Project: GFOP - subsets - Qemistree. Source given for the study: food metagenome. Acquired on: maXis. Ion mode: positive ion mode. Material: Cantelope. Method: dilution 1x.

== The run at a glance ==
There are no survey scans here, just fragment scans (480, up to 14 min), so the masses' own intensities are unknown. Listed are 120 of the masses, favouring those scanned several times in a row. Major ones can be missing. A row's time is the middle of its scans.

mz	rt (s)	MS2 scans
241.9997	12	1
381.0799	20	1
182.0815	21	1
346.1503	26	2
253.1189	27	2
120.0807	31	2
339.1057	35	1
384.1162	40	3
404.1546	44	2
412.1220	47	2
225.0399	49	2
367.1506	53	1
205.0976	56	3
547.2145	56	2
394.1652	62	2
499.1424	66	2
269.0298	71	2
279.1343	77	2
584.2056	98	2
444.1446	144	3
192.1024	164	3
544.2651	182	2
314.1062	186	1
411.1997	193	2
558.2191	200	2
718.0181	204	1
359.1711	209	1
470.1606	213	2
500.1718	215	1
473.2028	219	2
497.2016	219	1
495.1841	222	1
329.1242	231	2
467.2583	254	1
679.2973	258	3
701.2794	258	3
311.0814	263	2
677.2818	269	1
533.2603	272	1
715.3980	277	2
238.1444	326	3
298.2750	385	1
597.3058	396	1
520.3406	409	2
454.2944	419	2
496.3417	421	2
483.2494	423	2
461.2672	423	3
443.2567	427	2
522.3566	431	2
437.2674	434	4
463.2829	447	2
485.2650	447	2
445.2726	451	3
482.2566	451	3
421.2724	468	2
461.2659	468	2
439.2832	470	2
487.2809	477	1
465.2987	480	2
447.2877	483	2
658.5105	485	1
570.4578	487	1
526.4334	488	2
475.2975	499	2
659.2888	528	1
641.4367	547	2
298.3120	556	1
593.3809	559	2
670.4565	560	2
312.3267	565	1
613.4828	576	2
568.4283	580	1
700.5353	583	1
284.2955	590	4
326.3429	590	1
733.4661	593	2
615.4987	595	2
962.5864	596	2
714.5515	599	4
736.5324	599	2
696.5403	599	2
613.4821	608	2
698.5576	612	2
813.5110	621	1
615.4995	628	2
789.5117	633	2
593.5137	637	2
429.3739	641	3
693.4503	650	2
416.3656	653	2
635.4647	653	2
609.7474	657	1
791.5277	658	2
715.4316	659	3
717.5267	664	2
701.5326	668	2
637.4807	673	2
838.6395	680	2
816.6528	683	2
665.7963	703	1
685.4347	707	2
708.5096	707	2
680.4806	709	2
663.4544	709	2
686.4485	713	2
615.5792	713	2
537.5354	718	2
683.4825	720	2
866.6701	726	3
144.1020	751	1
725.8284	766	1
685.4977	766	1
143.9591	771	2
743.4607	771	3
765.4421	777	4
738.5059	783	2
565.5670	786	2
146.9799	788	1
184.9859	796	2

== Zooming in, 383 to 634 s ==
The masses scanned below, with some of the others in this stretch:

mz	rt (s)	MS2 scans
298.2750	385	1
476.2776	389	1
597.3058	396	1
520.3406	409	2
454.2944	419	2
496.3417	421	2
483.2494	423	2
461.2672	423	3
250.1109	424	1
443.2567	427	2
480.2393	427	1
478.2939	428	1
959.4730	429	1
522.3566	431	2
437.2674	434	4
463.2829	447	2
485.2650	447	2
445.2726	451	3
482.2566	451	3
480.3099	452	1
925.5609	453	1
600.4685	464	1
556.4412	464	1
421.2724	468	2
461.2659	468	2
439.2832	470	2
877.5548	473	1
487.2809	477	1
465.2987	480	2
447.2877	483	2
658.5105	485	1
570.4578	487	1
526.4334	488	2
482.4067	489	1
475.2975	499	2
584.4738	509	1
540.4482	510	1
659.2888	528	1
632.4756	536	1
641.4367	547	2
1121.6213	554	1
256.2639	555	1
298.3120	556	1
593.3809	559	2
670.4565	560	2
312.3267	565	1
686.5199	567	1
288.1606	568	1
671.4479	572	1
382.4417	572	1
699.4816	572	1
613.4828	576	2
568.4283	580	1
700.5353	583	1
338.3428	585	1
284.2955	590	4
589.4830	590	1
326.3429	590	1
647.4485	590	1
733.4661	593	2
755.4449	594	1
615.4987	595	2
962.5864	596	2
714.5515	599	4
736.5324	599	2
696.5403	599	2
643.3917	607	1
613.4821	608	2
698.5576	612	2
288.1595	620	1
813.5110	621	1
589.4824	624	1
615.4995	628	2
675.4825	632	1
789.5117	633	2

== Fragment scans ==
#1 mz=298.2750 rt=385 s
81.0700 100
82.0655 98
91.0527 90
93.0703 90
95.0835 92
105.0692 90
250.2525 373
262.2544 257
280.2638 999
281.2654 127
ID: C18H36NO2+; most likely C18H35NO2 as [M+H]+. No structure assigned.
Annotated peaks:
  81.0700: C6H9+
  82.0655: C5H8N+
  93.0703: C7H9+
  105.0692: C8H9+
  250.2525: C17H32N+ (CH4O2 lost)
  280.2638: C18H34NO+ (H2O lost)

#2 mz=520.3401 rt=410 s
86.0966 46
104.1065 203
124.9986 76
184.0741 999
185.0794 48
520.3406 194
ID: LPC 18:2, C26H50NO7P, [M+H]+; lysophosphatidylcholine by its class-specific fragments.
Annotated peaks:
  86.0966: C5H12N+
  104.1065: C5H14NO+
  184.0741: C5H15NO4P+
  520.3406: C26H51NO7P+ precursor

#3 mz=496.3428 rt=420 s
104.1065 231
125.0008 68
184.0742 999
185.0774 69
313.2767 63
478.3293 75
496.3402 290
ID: Lipid: LPC 16:0 (C24H50NO7P, [M+H]+). The spectrum gives chain length, not branching or attachment site.
Annotated peaks:
  104.1065: C5H14NO+
  184.0742: C5H15NO4P+
  478.3293: C24H49NO6P+ (H2O lost)
  496.3402: C24H51NO7P+ precursor

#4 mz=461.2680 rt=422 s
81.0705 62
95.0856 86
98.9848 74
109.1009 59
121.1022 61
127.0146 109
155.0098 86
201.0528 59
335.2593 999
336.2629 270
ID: C23H42O7P+; most likely C23H41O7P as [M+H]+. No structure assigned. Class: Glycerophospholipids.
Chance of each structure for C23H41O7P [M+H]+:
  CCC=CCC=CCC=CCCCCCCCC(=O)OCC(O)COP(=O)(O)OCC (44%)
  CCC=CCC=CCC=CCCCCCCCC(=O)OC(CO)COP(=O)(O)OCC (in silico) (4%)
  not listed (52%)
Annotated peaks:
  81.0705: C6H9+
  95.0856: C7H11+
  98.9848: H4O4P+
  109.1009: C8H13+
  127.0146: C2H8O4P+
  155.0098: C3H8O5P+
  201.0528: C5H14O6P+
  335.2593: C21H35O3+

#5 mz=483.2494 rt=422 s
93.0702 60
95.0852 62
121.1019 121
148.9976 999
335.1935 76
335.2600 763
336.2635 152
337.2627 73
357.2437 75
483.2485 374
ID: Appears at about the same time as scan 4, and the two masses fit one molecule, C23H41O7P, as [M+H]+ there and [M+Na]+ here. So this ion is probably C23H41NaO7P+.
Chance of each structure for C23H41O7P [M+Na]+:
  CCC=CCC=CCC=CCCCCCCCC(=O)OCC(O)COP(=O)(O)OCC (43%)
  CCC=CCC=CCC=CCCCCCCCC(=O)OC(CO)COP(=O)(O)OCC (in silico) (3%)
  not listed (54%)
Annotated peaks:
  93.0702: C7H9+
  95.0852: C7H11+
  121.1019: C9H13+
  148.9976: C2H7NaO4P+
  483.2485: C23H41NaO7P+ precursor

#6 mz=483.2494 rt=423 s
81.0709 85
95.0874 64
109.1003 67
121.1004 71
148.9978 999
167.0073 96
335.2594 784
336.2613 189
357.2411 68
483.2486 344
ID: Comes out with scan 4, and the two masses fit one molecule, C23H41O7P, as [M+H]+ there and [M+Na]+ here. That would make the ion C23H41NaO7P+.
Chance of each structure for C23H41O7P [M+Na]+:
  CCC=CCC=CCC=CCCCCCCCC(=O)OCC(O)COP(=O)(O)OCC (43%)
  CCC=CCC=CCC=CCCCCCCCC(=O)OC(CO)COP(=O)(O)OCC (in silico) (3%)
  not listed (54%)
Annotated peaks:
  109.1003: C8H13+
  121.1004: C9H13+
  148.9978: C2H7NaO4P+
  167.0073: C2H9NaO5P+
  335.2594: C21H35O3+
  483.2486: C23H41NaO7P+ precursor

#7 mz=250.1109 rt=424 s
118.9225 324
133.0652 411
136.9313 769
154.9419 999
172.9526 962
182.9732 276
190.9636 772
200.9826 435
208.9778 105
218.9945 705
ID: Formula: undetermined. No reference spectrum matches.

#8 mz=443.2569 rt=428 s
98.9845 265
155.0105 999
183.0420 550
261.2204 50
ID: Comes out with scan 4, and together they fit one molecule, C23H41O7P, as [M+H]+ there and [M+H-H2O]+ here. So this ion is probably C23H40O6P+.
Annotated peaks:
  98.9845: H4O4P+
  155.0105: C3H8O5P+
  183.0420: C5H12O5P+
  261.2204: C18H29O+

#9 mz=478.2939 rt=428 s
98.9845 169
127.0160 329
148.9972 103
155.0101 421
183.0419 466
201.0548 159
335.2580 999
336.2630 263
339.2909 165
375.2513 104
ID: [M+NH4]+ of C23H41O7P; a weak lead is CCC=CCC=CCC=CCCCCCCCC(=O)OCC(O)COP(=O)(O)OCC or something close to it.
Annotated peaks:
  98.9845: H4O4P+
  127.0160: C2H8O4P+
  155.0101: C3H8O5P+
  183.0419: C5H12O5P+
  201.0548: C12H9O3+
  335.2580: C21H35O3+
  375.2513: C23H35O4+

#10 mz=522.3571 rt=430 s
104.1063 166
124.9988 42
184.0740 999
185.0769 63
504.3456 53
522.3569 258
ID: Level 3: LPC 18:1 | C26H52NO7P | [M+H]+.
Annotated peaks:
  104.1063: C5H14NO+
  124.9988: C2H6O4P+
  184.0740: C5H15NO4P+
  504.3456: C26H51NO6P+ (H2O lost)
  522.3569: C26H53NO7P+ precursor

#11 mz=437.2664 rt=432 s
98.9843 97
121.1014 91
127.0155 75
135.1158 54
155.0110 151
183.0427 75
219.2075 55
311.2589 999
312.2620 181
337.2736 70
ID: C21H42O7P+; most likely C21H41O7P as [M+H]+. No structure assigned.
Chance of each structure for C21H41O7P [M+H]+:
  CCCCCCC=CCCCCCCCC(=O)OCC(O)COP(=O)(O)OCC (in silico) (19%)
  not listed (81%)
Annotated peaks:
  98.9843: H4O4P+
  121.1014: C9H13+
  127.0155: C2H8O4P+
  135.1158: C10H15+
  155.0110: C3H8O5P+
  311.2589: C19H35O3+
  337.2736: C21H37O3+

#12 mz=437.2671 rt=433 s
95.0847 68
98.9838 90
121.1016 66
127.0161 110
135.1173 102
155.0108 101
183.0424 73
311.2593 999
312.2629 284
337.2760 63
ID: C21H42O7P+; most likely C21H41O7P as [M+H]+. No structure assigned. Class: Glycerophospholipids.
Chance of each structure for C21H41O7P [M+H]+:
  CCCCCCC=CCCCCCCCC(=O)OCC(O)COP(=O)(O)OCC (in silico) (19%)
  not listed (81%)
Annotated peaks:
  95.0847: C7H11+
  98.9838: H4O4P+
  121.1016: C9H13+
  127.0161: C2H8O4P+
  135.1173: C10H15+
  155.0108: C3H8O5P+
  183.0424: C5H12O5P+
  311.2593: C19H35O3+

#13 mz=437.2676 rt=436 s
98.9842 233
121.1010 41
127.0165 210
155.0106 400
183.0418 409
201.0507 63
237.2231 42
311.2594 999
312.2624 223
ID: C21H42O7P+; most likely C21H41O7P as [M+H]+. No structure assigned. Class: Glycerophospholipids.
Chance of each structure for C21H41O7P [M+H]+:
  CCCCCCC=CCCCCCCCC(=O)OCC(O)COP(=O)(O)OCC (in silico) (19%)
  not listed (81%)
Annotated peaks:
  98.9842: H4O4P+
  121.1010: C9H13+
  155.0106: C3H8O5P+
  183.0418: C5H12O5P+
  311.2594: C19H35O3+

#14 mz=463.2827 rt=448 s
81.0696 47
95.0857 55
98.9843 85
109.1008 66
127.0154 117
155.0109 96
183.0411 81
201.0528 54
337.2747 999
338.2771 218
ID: [M+H]+ of C23H43O7P; a weak lead is CCCCCC=CCC=CCCCCCCCC(=O)OCC(O)COP(=O)(O)OCC or something close to it. Class: Glycerophospholipids.
Chance of each structure for C23H43O7P [M+H]+:
  CCCCCC=CCC=CCCCCCCCC(=O)OCC(O)COP(=O)(O)OCC (41%)
  CCCCCC=CCC=CCCCCCCCC(=O)OC(CO)COP(=O)(O)OCC (in silico) (5%)
  not listed (54%)
Annotated peaks:
  81.0696: C6H9+
  95.0857: C7H11+
  98.9843: H4O4P+
  109.1008: C8H13+
  127.0154: C2H8O4P+
  155.0109: C3H8O5P+
  183.0411: C5H12O5P+
  201.0528: C5H14O6P+
  337.2747: C21H37O3+

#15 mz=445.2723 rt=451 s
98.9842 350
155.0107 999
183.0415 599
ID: Elutes with scan 14, and the two masses fit one molecule, C23H43O7P, as [M+H]+ there and [M+H-H2O]+ here. The ion is then C23H42O6P+.
Annotated peaks:
  98.9842: H4O4P+
  155.0107: C3H8O5P+
  183.0415: C5H12O5P+

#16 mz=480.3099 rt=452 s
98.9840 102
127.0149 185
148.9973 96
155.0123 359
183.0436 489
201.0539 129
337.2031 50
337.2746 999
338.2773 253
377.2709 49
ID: Comes out with scan 14, and the two masses fit one molecule, C23H43O7P, as [M+H]+ there and [M+NH4]+ here. So this ion is probably C23H47NO7P+.
Chance of each structure for C23H43O7P [M+NH4]+:
  CCCCCC=CCC=CCCCCCCCC(=O)OCC(O)COP(=O)(O)OCC (49%)
  CCCCCC=CCC=CCCCCCCCC(=O)OC(CO)COP(=O)(O)OCC (in silico) (4%)
  not listed (47%)
Annotated peaks:
  98.9840: H4O4P+
  127.0149: C2H8O4P+
  183.0436: C12H7O2+
  201.0539: C12H9O3+
  337.2746: C21H37O3+

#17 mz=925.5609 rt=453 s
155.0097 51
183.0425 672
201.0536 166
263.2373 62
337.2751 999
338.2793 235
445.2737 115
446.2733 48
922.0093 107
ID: C46H87O14P2+; most likely C23H43O7P as [2M+H]+. No structure assigned. This ion alone may not settle the call.
Annotated peaks:
  155.0097: C3H8O5P+
  183.0425: C5H12O5P+
  201.0536: C12H9O3+
  263.2373: C18H31O+
  337.2751: C21H37O3+
  445.2737: C30H37O3+

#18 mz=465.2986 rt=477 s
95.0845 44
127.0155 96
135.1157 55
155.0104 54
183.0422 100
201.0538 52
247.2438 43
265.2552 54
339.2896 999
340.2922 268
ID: C23H46O7P+; most likely C23H45O7P as [M+H]+. No structure assigned. Class: Glycerophospholipids.
Chance of each structure for C23H45O7P [M+H]+:
  CCCCCCCCC=CCCCCCCCC(=O)OCC(O)COP(=O)(O)OCC (48%)
  CCCCCCCCC=CCCCCCCCC(=O)OCC(O)COP(=O)(OC)OC (19%)
  not listed (33%)
Annotated peaks:
  95.0845: C7H11+
  127.0155: C2H8O4P+
  155.0104: C3H8O5P+
  183.0422: C5H12O5P+
  339.2896: C21H39O3+

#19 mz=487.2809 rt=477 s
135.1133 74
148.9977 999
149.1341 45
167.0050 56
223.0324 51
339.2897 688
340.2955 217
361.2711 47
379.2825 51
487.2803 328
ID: Elutes with scan 18, and together they fit one molecule, C23H45O7P, as [M+H]+ there and [M+Na]+ here. That would make the ion C23H45NaO7P+.
Chance of each structure for C23H45O7P [M+Na]+:
  CCCCCCCCC=CCCCCCCCC(=O)OCC(O)COP(=O)(O)OCC (45%)
  CCCCCCCCC=CCCCCCCCC(=O)OCC(O)COP(=O)(OC)OC (25%)
  not listed (30%)
Annotated peaks:
  148.9977: C2H7NaO4P+
  339.2897: C21H39O3+
  361.2711: C21H38NaO3+
  487.2803: C23H45NaO7P+ precursor

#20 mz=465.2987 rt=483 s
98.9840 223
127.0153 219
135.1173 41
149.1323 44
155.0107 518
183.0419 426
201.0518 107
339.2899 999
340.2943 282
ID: C23H46O7P+; most likely C23H45O7P as [M+H]+. No structure assigned. Class: Glycerophospholipids.
Chance of each structure for C23H45O7P [M+H]+:
  CCCCCCCCC=CCCCCCCCC(=O)OCC(O)COP(=O)(O)OCC (48%)
  CCCCCCCCC=CCCCCCCCC(=O)OCC(O)COP(=O)(OC)OC (19%)
  not listed (33%)
Annotated peaks:
  98.9840: H4O4P+
  127.0153: C2H8O4P+
  135.1173: C10H15+
  149.1323: C11H17+
  155.0107: C3H8O5P+
  183.0419: C5H12O5P+
  201.0518: C5H14O6P+
  339.2899: C21H39O3+

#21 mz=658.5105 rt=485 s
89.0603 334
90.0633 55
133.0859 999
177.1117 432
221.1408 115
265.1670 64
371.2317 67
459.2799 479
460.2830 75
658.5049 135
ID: C33H72NO11+; most likely C33H68O11 as [M+NH4]+. No structure assigned. Class: Organooxygen compounds.
Chance of each structure for C33H68O11 [M+NH4]+:
  CCCCCCCCCCCC(C)OCCOCCOCCOCCOCCOCCOCCOCCOCCOCCO (13%)
  C13-Alcohol-10-ethoxylate, CCCCCCCCCCCCCOCCOCCOCCOCCOCCOCCOCCOCCOCCOCCO (11%)
  not listed (76%)
Annotated peaks:
  89.0603: C4H9O2+
  133.0859: C6H13O3+
  177.1117: C8H17O4+
  221.1408: C13H19NO2+•
  459.2799: C20H43O11+
  658.5049: C33H72NO11+ precursor

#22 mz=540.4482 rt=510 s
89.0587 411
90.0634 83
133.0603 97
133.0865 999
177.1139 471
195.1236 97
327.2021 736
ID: Ion formula C28H62NO8+; adduct and structure open. Class: Organooxygen compounds.
Annotated peaks:
  327.2021: C14H31O8+

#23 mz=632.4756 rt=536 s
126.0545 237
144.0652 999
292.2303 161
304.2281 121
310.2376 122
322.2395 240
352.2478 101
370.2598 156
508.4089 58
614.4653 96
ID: C34H66NO9+; most likely C34H65NO9 as [M+H]+. No structure assigned.
Chance of each structure for C34H65NO9 [M+H]+:
  CCCCCCCCCCCC(O)CC(=O)NC1C(O)OC(CO)C(O)C1OC(=O)CC(O)CCCCCCCCCCC (in silico) (12%)
  CCCCCCCCCCCC(O)CC(=O)OC(CCCCCCCCCCC)CC(=O)NC(C=O)C(O)C(O)C(O)CO (8%)
  not listed (80%)
Annotated peaks:
  126.0545: C6H8NO2+
  144.0652: C6H10NO3+
  304.2281: C19H30NO2+
  310.2376: C18H32NO3+
  370.2598: C20H36NO5+
  614.4653: C34H64NO8+ (H2O lost)

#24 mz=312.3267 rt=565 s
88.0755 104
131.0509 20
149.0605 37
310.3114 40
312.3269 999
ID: Ion formula C20H42NO+; adduct and structure open.
Annotated peaks:
  88.0755: C4H10NO+
  312.3269: C20H42NO+ precursor

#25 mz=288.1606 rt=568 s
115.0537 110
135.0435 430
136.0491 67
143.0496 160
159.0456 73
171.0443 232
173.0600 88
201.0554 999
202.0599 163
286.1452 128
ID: Ion formula C17H22NO3+; adduct and structure open. Class: Benzodioxoles.
Annotated peaks:
  115.0537: C9H7+
  135.0435: C8H7O2+
  143.0496: C10H7O+
  171.0443: C11H7O2+
  173.0600: C11H9O2+
  201.0554: C12H9O3+ (C5H13N lost)

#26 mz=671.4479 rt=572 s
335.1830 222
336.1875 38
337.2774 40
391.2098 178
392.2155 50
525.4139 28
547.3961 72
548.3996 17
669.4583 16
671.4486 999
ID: Tentative composition C38H64NaO8+.
Annotated peaks:
  335.1830: C17H28NaO5+
  547.3961: C31H56NaO6+
  671.4486: C38H64NaO8+ precursor

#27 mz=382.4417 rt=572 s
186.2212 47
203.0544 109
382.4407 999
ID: Tentative composition C26H56N+.

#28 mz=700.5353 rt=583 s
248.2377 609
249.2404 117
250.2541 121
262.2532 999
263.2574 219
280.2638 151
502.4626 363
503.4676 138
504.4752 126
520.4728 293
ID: [M+H]+ of HexCer 33:2;O3, C39H73NO9.
Annotated peaks:
  248.2377: C17H30N+
  262.2532: C18H32N+
  280.2638: C18H34NO+
  502.4626: C33H60NO2+
  504.4752: C33H62NO2+
  520.4728: C33H62NO3+

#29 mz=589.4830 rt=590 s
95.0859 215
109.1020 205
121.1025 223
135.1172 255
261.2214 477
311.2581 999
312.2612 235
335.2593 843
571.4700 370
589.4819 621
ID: Ion formula C37H65O5+; adduct and structure open. Class: Glycerolipids.
Annotated peaks:
  95.0859: C7H11+
  109.1020: C8H13+
  135.1172: C10H15+
  261.2214: C18H29O+
  311.2581: C19H35O3+
  335.2593: C21H35O3+
  571.4700: C37H63O4+ (H2O lost)
  589.4819: C37H65O5+ precursor

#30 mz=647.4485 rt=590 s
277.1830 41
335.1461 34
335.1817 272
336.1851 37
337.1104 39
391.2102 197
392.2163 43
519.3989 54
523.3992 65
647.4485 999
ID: C36H64NaO8+; most likely C36H64O8 as [M+Na]+. No structure assigned.
Annotated peaks:
  335.1461: C16H24NaO6+
  335.1817: C17H28NaO5+
  391.2102: C20H32NaO6+
  647.4485: C36H64NaO8+ precursor

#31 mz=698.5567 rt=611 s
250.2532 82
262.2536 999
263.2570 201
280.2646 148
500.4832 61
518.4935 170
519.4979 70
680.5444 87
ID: C40H76NO8+; most likely C40H75NO8 as [M+H]+. No structure assigned. Class: Sphingolipids.
Annotated peaks:
  250.2532: C17H32N+
  262.2536: C18H32N+
  280.2646: C18H34NO+
  500.4832: C34H62NO+
  518.4935: C34H64NO2+
  680.5444: C40H74NO7+ (H2O lost)

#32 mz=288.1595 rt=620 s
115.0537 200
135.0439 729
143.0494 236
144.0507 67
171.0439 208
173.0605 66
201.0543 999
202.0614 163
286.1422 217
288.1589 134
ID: Ion formula C17H22NO3+; adduct and structure open.
Annotated peaks:
  115.0537: C9H7+
  135.0439: C8H7O2+
  143.0494: C10H7O+
  171.0439: C11H7O2+
  173.0605: C11H9O2+
  201.0543: C12H9O3+ (C5H13N lost)
  288.1589: C17H22NO3+ precursor

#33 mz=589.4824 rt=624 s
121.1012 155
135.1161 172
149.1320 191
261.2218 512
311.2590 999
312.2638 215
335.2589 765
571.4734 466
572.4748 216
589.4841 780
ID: Ion formula C37H65O5+; adduct and structure open.
Annotated peaks:
  121.1012: C9H13+
  135.1161: C10H15+
  149.1320: C11H17+
  261.2218: C18H29O+
  311.2590: C19H35O3+
  335.2589: C21H35O3+
  571.4734: C37H63O4+ (H2O lost)
  589.4841: C37H65O5+ precursor

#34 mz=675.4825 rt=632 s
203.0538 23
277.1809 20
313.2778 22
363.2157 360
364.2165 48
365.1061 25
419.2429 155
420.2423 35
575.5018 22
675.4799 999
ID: C38H68NaO8+; most likely C38H68O8 as [M+Na]+. No structure assigned.
Annotated peaks:
  277.1809: C17H25O3+
  675.4799: C38H68NaO8+ precursor

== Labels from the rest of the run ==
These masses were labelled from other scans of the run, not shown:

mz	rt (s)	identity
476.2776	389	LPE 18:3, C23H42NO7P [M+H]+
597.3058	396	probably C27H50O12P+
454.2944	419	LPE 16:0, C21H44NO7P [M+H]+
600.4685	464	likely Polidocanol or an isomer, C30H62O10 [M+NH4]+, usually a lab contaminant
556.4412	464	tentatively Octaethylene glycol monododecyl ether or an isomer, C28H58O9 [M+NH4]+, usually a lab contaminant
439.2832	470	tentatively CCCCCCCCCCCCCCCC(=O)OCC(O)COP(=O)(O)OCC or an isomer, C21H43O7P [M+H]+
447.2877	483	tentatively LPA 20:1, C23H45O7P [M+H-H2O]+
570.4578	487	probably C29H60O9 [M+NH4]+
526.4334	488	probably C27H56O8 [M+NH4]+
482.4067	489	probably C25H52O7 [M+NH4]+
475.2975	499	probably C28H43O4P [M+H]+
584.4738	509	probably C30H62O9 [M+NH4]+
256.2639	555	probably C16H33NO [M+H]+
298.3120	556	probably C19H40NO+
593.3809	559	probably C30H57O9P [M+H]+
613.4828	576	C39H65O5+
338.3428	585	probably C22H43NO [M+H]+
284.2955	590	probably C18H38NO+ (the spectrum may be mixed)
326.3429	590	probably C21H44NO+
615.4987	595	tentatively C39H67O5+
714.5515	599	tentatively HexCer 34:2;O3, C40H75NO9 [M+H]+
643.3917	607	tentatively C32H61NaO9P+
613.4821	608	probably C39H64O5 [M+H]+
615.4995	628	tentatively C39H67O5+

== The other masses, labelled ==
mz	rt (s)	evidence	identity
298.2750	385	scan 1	probably C18H35NO2 [M+H]+
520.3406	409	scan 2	LPC 18:2, C26H50NO7P [M+H]+
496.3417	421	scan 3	LPC 16:0, C24H50NO7P [M+H]+
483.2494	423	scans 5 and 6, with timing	probably [M+Na]+ of the molecule that gives 461.2672 (C23H41O7P)
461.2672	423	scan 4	probably C23H41O7P [M+H]+
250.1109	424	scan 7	unknown
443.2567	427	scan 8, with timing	probably [M+H-H2O]+ of the molecule that gives 478.2939 (tentatively CCC=CCC=CCC=CCCCCCCCC(=O)OCC(O)COP(=O)(O)OCC or an isomer)
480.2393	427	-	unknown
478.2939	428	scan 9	tentatively CCC=CCC=CCC=CCCCCCCCC(=O)OCC(O)COP(=O)(O)OCC or an isomer, C23H41O7P [M+NH4]+
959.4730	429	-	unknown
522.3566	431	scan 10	LPC 18:1, C26H52NO7P [M+H]+
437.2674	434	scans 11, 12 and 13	probably C21H41O7P [M+H]+
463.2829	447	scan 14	tentatively CCCCCC=CCC=CCCCCCCCC(=O)OCC(O)COP(=O)(O)OCC or an isomer, C23H43O7P [M+H]+
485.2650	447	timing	probably [M+Na]+ of the molecule that gives 463.2829 (tentatively CCCCCC=CCC=CCCCCCCCC(=O)OCC(O)COP(=O)(O)OCC or an isomer)
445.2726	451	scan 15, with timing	probably [M+H-H2O]+ of the molecule that gives 463.2829 (tentatively CCCCCC=CCC=CCCCCCCCC(=O)OCC(O)COP(=O)(O)OCC or an isomer)
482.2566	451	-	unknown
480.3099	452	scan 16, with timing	probably [M+NH4]+ of the molecule that gives 463.2829 (tentatively CCCCCC=CCC=CCCCCCCCC(=O)OCC(O)COP(=O)(O)OCC or an isomer)
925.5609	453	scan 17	probably C23H43O7P [2M+H]+
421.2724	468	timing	probably [M+H-H2O]+ of the molecule that gives 439.2832 (tentatively CCCCCCCCCCCCCCCC(=O)OCC(O)COP(=O)(O)OCC or an isomer)
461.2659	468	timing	probably [M+Na]+ of the molecule that gives 439.2832 (tentatively CCCCCCCCCCCCCCCC(=O)OCC(O)COP(=O)(O)OCC or an isomer)
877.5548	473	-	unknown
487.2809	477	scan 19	probably C23H45O7P [M+Na]+
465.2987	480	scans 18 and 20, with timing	probably [M+H]+ of the molecule that gives 447.2877 (tentatively LPA 20:1)
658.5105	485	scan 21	probably C33H68O11 [M+NH4]+
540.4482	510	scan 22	C28H62NO8+
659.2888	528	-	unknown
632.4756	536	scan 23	probably C34H65NO9 [M+H]+
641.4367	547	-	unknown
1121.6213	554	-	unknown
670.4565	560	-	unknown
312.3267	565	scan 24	C20H42NO+
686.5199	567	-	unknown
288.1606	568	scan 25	C17H22NO3+
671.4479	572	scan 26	tentatively C38H64NaO8+
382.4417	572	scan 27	tentatively C26H56N+
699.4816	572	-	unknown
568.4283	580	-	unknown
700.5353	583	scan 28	HexCer 33:2;O3, C39H73NO9 [M+H]+
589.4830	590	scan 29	C37H65O5+
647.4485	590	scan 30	probably C36H64O8 [M+Na]+
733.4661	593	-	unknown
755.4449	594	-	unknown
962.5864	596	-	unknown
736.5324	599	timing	probably [M+Na]+ of the molecule that gives 714.5515 (tentatively HexCer 34:2;O3)
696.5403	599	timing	probably [M+H-H2O]+ of the molecule that gives 714.5515 (tentatively HexCer 34:2;O3)
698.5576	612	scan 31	probably C40H75NO8 [M+H]+
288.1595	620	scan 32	C17H22NO3+
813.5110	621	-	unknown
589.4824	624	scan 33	C37H65O5+
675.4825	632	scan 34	probably C38H68O8 [M+Na]+
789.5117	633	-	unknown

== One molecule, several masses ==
- At 423 s, 2 masses probably come from one molecule, C23H41O7P: 461.2672 [M+H]+ and 483.2494 [M+Na]+.
- At 428 s, 2 masses probably come from one molecule, tentatively CCC=CCC=CCC=CCCCCCCCC(=O)OCC(O)COP(=O)(O)OCC or an isomer (C23H41O7P): 478.2939 [M+NH4]+ and 443.2567 [M+H-H2O]+.
- At 447 s, 4 masses probably come from one molecule, tentatively CCCCCC=CCC=CCCCCCCCC(=O)OCC(O)COP(=O)(O)OCC or an isomer (C23H43O7P): 463.2829 [M+H]+, 485.2650 [M+Na]+, 480.3099 [M+NH4]+ and 445.2726 [M+H-H2O]+.
- At 470 s, 3 masses probably come from one molecule, tentatively CCCCCCCCCCCCCCCC(=O)OCC(O)COP(=O)(O)OCC or an isomer (C21H43O7P): 439.2832 [M+H]+, 461.2659 [M+Na]+ and 421.2724 [M+H-H2O]+.
- At 483 s, 2 masses probably come from one molecule, tentatively LPA 20:1 (C23H45O7P): 447.2877 [M+H-H2O]+ and 465.2987 [M+H]+.
- At 599 s, 3 masses probably come from one molecule, tentatively HexCer 34:2;O3 (C40H75NO9): 714.5515 [M+H]+, 736.5324 [M+Na]+ and 696.5403 [M+H-H2O]+.